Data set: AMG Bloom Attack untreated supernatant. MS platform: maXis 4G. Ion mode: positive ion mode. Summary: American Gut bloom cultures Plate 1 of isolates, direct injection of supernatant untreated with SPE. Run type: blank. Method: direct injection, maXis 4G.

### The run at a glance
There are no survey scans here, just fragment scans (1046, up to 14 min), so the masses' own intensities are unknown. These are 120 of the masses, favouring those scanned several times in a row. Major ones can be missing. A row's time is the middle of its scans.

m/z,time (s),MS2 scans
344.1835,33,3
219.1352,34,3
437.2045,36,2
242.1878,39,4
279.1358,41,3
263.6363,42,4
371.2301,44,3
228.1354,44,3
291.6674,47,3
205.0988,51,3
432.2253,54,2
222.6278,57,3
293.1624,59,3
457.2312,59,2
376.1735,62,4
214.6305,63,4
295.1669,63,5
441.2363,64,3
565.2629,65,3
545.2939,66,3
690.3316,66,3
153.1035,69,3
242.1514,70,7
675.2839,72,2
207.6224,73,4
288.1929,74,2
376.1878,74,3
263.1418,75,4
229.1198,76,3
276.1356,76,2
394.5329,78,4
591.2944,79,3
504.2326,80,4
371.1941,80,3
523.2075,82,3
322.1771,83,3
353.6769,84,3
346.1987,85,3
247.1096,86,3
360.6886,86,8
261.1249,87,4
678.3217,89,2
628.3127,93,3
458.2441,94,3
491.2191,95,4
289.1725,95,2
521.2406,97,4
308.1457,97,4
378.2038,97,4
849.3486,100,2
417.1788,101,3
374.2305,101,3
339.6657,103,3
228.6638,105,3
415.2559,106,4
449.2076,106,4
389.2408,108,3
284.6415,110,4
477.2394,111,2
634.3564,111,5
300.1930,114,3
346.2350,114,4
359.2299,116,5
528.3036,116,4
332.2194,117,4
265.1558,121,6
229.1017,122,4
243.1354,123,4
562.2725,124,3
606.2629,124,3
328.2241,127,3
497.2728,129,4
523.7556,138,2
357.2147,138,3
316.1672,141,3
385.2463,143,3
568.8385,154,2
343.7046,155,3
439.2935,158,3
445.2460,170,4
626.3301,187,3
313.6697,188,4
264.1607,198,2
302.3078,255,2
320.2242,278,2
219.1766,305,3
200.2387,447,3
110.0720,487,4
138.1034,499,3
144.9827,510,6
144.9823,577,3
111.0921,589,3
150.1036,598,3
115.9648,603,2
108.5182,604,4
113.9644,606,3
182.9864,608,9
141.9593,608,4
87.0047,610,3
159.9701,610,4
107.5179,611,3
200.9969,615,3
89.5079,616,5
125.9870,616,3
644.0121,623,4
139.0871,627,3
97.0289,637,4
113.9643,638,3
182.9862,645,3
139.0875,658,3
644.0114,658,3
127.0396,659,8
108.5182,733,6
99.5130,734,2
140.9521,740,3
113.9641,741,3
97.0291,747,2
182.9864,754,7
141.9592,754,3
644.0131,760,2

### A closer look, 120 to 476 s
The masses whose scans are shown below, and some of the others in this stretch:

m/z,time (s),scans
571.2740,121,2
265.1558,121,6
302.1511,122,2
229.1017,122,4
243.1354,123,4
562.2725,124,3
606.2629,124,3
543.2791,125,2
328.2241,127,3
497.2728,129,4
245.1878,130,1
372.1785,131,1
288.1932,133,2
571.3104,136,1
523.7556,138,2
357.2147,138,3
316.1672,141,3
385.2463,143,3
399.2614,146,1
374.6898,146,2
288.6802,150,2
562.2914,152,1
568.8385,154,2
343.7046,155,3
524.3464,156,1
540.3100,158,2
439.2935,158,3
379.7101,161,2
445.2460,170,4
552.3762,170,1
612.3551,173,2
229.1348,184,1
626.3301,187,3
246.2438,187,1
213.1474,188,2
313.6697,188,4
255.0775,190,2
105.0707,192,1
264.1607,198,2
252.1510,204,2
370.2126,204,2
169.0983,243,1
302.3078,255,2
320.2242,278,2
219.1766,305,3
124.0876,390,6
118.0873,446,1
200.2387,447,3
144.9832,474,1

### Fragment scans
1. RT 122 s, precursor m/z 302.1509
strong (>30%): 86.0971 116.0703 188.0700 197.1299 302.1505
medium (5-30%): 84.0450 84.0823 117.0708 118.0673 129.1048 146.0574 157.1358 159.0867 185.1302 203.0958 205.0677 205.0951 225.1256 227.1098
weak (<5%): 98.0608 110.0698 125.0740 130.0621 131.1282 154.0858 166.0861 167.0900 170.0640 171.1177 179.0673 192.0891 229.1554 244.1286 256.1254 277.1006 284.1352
Ion C16H20N3O3+, likely [M+H]+ of C16H19N3O3; structure open. Confidence 0.92.
Structure candidates for C16H19N3O3 [M+H]+, most likely first:
- prolyltryptophan, O=C(O)C(Cc1c[nH]c2ccccc12)NC(=O)C1CCCN1: 0.47
- trp-pro, NC(Cc1c[nH]c2ccccc12)C(=O)N1CCCC1C(=O)O: 0.06
- none of these: 0.47
Annotated peaks:
- 84.0450: C4H6NO+
- 86.0971: C5H12N+
- 98.0608: C5H8NO+
- 116.0703: C5H10NO2+
- 130.0621: C4H8N3O2+
- 146.0574: C4H8N3O3+
- 166.0861: C9H12NO2+
- 171.1177: C13H15+
- 197.1299: C10H17N2O2+
- 203.0958: C12H13NO2+•
- 225.1256: C11H17N2O3+ (C5H3N lost)
- 302.1505: C16H20N3O3+ precursor

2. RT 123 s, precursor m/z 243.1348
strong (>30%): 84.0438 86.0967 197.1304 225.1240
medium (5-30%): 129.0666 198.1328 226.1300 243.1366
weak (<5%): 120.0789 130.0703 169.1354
Ion formula C11H19N2O4+; adduct and structure open. Confidence 1.00.
Annotated peaks:
- 84.0438: C4H6NO+
- 86.0967: C5H12N+
- 129.0666: C5H9N2O2+
- 197.1304: C10H17N2O2+ (CH2O2 lost)
- 225.1240: C11H17N2O3+ (H2O lost)
- 243.1366: C11H19N2O4+ precursor

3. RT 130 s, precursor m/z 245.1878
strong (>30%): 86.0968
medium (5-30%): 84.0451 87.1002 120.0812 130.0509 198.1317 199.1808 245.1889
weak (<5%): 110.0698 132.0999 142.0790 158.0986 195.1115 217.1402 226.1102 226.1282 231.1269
Ion C12H25N2O3+, likely [M+H]+ of C12H24N2O3; structure open. Confidence 0.90. Likely class: Carboxylic acids and derivatives.
Structure candidates for C12H24N2O3 [M+H]+, most likely first:
- Leucylleucine, CC(C)CC(N)C(=O)NC(CC(C)C)C(=O)O: 0.22
- H-Leu-Ile-OH, CCC(C)C(NC(=O)C(N)CC(C)C)C(=O)O: 0.11
- H-Ile-Leu-OH, CCC(C)C(N)C(=O)NC(CC(C)C)C(=O)O: 0.05
- none of these: 0.62
Annotated peaks:
- 84.0451: C4H6NO+
- 86.0968: C5H12N+
- 120.0812: C8H10N+
- 130.0509: C5H8NO3+
- 199.1808: C11H23N2O+ (CH2O2 lost)
- 245.1889: C12H25N2O3+ precursor

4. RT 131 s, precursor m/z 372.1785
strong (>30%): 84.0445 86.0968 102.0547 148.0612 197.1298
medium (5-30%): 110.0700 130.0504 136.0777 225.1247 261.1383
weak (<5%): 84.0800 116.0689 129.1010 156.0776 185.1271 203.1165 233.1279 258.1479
Ion C16H26N3O7+, likely [M+H]+ of C16H25N3O7; structure open. Confidence 0.90.
Structure candidates, most likely first:
- CC(C)CC(NC(=O)C1CCC(=O)N1)C(=O)NC(CCC(=O)O)C(=O)O as [M+H]+ (in silico): 0.15
- Glu-Leu-Glu, CC(C)CC(NC(=O)C(N)CCC(=O)O)C(=O)NC(CCC(=O)O)C(=O)O as [M+H-H2O]+: 0.10
- none of these: 0.75
Annotated peaks:
- 84.0445: C4H6NO+
- 86.0968: C5H12N+
- 102.0547: C4H8NO2+
- 130.0504: C5H8NO3+
- 148.0612: C5H10NO4+
- 197.1298: C10H17N2O2+
- 225.1247: C11H17N2O3+

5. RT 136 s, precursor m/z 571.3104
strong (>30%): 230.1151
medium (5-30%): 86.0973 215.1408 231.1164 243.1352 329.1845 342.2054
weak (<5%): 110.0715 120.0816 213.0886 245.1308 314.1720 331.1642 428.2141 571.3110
[M+H]+ of C25H42N6O9; a weak lead is CCC(C)C(NC(=O)C(N)CCC(=O)O)C(=O)NC(C(=O)N1CCCC1C(=O)NC(CC(N)=O)C(=O)O)C(C)C or something close to it. Confidence 0.51.
Structure candidates for C25H42N6O9 [M+H]+, most likely first:
- CCC(C)C(NC(=O)C(N)CCC(=O)O)C(=O)NC(C(=O)N1CCCC1C(=O)NC(CC(N)=O)C(=O)O)C(C)C: 0.13
- none of these: 0.87
Annotated peaks:
- 86.0973: C5H12N+
- 120.0816: C8H10N+
- 215.1408: C10H19N2O3+
- 230.1151: C9H16N3O4+
- 329.1845: C14H25N4O5+
- 428.2141: C18H30N5O7+
- 571.3110: C25H43N6O9+ precursor

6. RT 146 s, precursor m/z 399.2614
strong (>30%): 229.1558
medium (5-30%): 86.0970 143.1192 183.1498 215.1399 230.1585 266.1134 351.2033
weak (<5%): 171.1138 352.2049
Ion C19H35N4O5+, likely [M+H]+ of C19H34N4O5; structure open. Confidence 1.00.
Structure candidates for C19H34N4O5 [M+H]+, most likely first:
- CCC(C)C(NC(=O)C1CCCN1C(=O)C(NC(=O)C(C)N)C(C)C)C(=O)O: 0.10
- none of these: 0.90
Annotated peaks:
- 86.0970: C5H12N+
- 143.1192: C7H15N2O+
- 171.1138: C8H15N2O2+
- 183.1498: C10H19N2O+
- 215.1399: C10H19N2O3+
- 229.1558: C11H21N2O3+
- 351.2033: C17H27N4O4+

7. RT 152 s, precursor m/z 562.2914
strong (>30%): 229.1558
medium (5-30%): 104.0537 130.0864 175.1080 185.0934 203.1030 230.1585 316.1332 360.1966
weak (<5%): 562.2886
Ion C24H44N5O8S+, likely [M+H]+ of C24H43N5O8S; structure open. Confidence 0.90.
Annotated peaks:
- 104.0537: C4H10NS+
- 130.0864: C6H12NO2+
- 175.1080: C7H15N2O3+
- 185.0934: C8H13N2O3+
- 203.1030: C8H15N2O4+
- 229.1558: C11H21N2O3+
- 316.1332: C13H22N3O4S+
- 360.1966: C16H30N3O4S+
- 562.2886: C24H44N5O8S+ precursor

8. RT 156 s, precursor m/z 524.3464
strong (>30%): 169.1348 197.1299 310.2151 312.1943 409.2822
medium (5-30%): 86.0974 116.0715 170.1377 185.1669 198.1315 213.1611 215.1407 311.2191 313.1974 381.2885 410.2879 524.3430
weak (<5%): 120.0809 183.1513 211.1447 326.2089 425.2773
Ion C26H46N5O6+, likely [M+H]+ of C26H45N5O6; structure open. Confidence 0.97.
Structure candidates for C26H45N5O6 [M+H]+, most likely first:
- CC(C)CC(NC(=O)C(N)C(C)C)C(=O)N1CCCC1C(=O)NC(C(=O)N1CCCC1C(=O)O)C(C)C: 0.45
- CCC(C)C(NC(=O)C(N)C(C)C)C(=O)N1CCCC1C(=O)NC(C(=O)N1CCCC1C(=O)O)C(C)C (in silico): 0.05
- none of these: 0.50
Annotated peaks:
- 86.0974: C5H12N+
- 116.0715: C5H10NO2+
- 169.1348: C9H17N2O+
- 197.1299: C10H17N2O2+
- 213.1611: C11H21N2O2+
- 215.1407: C10H19N2O3+
- 312.1943: C15H26N3O4+
- 326.2089: C16H28N3O4+
- 381.2885: C20H37N4O3+
- 409.2822: C21H37N4O4+
- 425.2773: C21H37N4O5+ (C5H9NO lost)
- 524.3430: C26H46N5O6+ precursor

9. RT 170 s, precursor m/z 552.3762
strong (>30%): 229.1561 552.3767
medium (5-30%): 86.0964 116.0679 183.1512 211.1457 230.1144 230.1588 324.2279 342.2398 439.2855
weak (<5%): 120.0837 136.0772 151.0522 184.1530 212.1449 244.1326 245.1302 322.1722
Ion C28H50N5O6+, likely [M+H]+ of C28H49N5O6; structure open. Confidence 0.96.
Structure candidates for C28H49N5O6 [M+H]+, most likely first:
- CCC(C)C(N)C(=O)N1CCCC1C(=O)NC(C(=O)N1CCCC1C(=O)NC(C(=O)O)C(C)CC)C(C)CC (in silico): 0.10
- CC(C)CC(N)C(=O)N1CCCC1C(=O)NC(CC(C)C)C(=O)N1CCCC1C(=O)NC(CC(C)C)C(=O)O: 0.04
- none of these: 0.86
Annotated peaks:
- 86.0964: C5H12N+
- 211.1457: C11H19N2O2+
- 229.1561: C11H21N2O3+
- 230.1144: C9H16N3O4+
- 324.2279: C17H30N3O3+
- 342.2398: C17H32N3O4+
- 552.3767: C28H50N5O6+ precursor

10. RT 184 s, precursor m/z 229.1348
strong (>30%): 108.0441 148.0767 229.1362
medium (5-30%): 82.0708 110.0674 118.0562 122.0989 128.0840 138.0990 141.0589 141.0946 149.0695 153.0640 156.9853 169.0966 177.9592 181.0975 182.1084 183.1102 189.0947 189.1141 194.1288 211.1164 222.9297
Tentative composition C14H17N2O+. Confidence 0.62.
Annotated peaks:
- 108.0441: C6H6NO+
- 148.0767: C9H10NO+ (C5H7N lost)
- 229.1362: C14H17N2O+ precursor

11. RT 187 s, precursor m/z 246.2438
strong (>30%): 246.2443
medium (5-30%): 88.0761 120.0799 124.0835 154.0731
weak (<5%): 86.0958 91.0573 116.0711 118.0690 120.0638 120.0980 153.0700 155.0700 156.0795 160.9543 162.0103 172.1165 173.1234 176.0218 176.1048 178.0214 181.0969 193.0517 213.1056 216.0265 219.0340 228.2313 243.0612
Tentative composition C14H32NO2+.

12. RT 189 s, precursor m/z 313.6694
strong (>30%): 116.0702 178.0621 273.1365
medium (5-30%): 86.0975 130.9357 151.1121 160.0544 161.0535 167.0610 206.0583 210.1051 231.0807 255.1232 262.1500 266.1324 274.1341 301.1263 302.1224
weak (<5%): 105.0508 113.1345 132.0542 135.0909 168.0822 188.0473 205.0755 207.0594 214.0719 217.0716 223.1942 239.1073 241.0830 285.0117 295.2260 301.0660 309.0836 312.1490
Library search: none. Formula: undetermined. Fragments with one fitting formula: 86.0975 C5H12N+.

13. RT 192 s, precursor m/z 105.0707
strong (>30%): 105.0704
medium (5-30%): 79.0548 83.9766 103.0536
Ion formula C8H9+; adduct and structure open.

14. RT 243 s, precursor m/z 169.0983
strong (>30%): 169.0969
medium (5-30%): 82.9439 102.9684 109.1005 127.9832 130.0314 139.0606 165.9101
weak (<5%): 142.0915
Ion formula C8H13N2O2+; adduct and structure open. A better scan would help confirm this.

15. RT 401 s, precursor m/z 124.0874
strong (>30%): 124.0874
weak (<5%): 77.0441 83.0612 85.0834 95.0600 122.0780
Ion formula C6H10N3+; adduct and structure open. Confidence 1.00.
Annotated peaks:
- 83.0612: C4H7N2+ (C2H3N lost)
- 95.0600: C5H7N2+ (CH3N lost)
- 124.0874: C6H10N3+ precursor

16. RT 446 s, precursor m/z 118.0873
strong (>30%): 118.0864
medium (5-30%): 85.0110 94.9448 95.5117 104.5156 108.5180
Tentative composition C5H12NO2+. A better scan would help confirm this.

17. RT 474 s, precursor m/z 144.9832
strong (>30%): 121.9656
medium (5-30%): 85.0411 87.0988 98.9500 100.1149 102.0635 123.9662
Likely inorganic or metal-containing ion. Confidence 0.80.

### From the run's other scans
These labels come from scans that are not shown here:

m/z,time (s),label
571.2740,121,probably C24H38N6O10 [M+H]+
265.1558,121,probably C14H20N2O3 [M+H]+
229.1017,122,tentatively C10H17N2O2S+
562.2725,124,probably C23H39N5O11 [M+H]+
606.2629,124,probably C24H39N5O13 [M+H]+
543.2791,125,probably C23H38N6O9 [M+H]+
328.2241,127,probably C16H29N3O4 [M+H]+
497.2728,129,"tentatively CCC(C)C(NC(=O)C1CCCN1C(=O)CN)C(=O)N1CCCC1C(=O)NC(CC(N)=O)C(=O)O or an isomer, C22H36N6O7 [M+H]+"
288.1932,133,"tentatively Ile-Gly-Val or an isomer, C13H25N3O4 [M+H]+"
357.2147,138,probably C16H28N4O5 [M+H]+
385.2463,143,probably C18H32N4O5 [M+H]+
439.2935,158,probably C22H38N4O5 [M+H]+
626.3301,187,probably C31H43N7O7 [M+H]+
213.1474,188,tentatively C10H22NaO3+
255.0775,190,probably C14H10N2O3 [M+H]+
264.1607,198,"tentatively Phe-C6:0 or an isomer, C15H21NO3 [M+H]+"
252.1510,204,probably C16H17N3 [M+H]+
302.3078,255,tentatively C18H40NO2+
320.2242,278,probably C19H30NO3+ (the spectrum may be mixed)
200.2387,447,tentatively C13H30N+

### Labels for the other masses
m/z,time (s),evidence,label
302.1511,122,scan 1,probably C16H19N3O3 [M+H]+
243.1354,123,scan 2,C11H19N2O4+
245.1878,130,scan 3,probably C12H24N2O3 [M+H]+
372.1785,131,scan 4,probably C16H25N3O7 [M+H]+
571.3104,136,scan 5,"tentatively CCC(C)C(NC(=O)C(N)CCC(=O)O)C(=O)NC(C(=O)N1CCCC1C(=O)NC(CC(N)=O)C(=O)O)C(C)C or an isomer, C25H42N6O9 [M+H]+"
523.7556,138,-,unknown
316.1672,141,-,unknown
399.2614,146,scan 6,probably C19H34N4O5 [M+H]+
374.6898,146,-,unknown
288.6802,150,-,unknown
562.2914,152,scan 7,probably C24H43N5O8S [M+H]+
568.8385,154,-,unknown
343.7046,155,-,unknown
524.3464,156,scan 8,probably C26H45N5O6 [M+H]+
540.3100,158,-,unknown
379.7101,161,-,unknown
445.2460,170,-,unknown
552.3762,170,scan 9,probably C28H49N5O6 [M+H]+
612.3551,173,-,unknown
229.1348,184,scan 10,tentatively C14H17N2O+
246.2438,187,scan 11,tentatively C14H32NO2+
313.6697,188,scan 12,unknown
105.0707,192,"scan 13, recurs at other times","probably C8H9+ (perhaps background, or a peak's tail)"
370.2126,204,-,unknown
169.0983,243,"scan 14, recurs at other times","probably C8H13N2O2+ (perhaps background, or a peak's tail)"
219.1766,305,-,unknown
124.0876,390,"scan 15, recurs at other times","C6H10N3+ (perhaps background, or a peak's tail)"
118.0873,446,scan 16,tentatively C5H12NO2+
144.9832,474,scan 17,probably an inorganic or metal-containing ion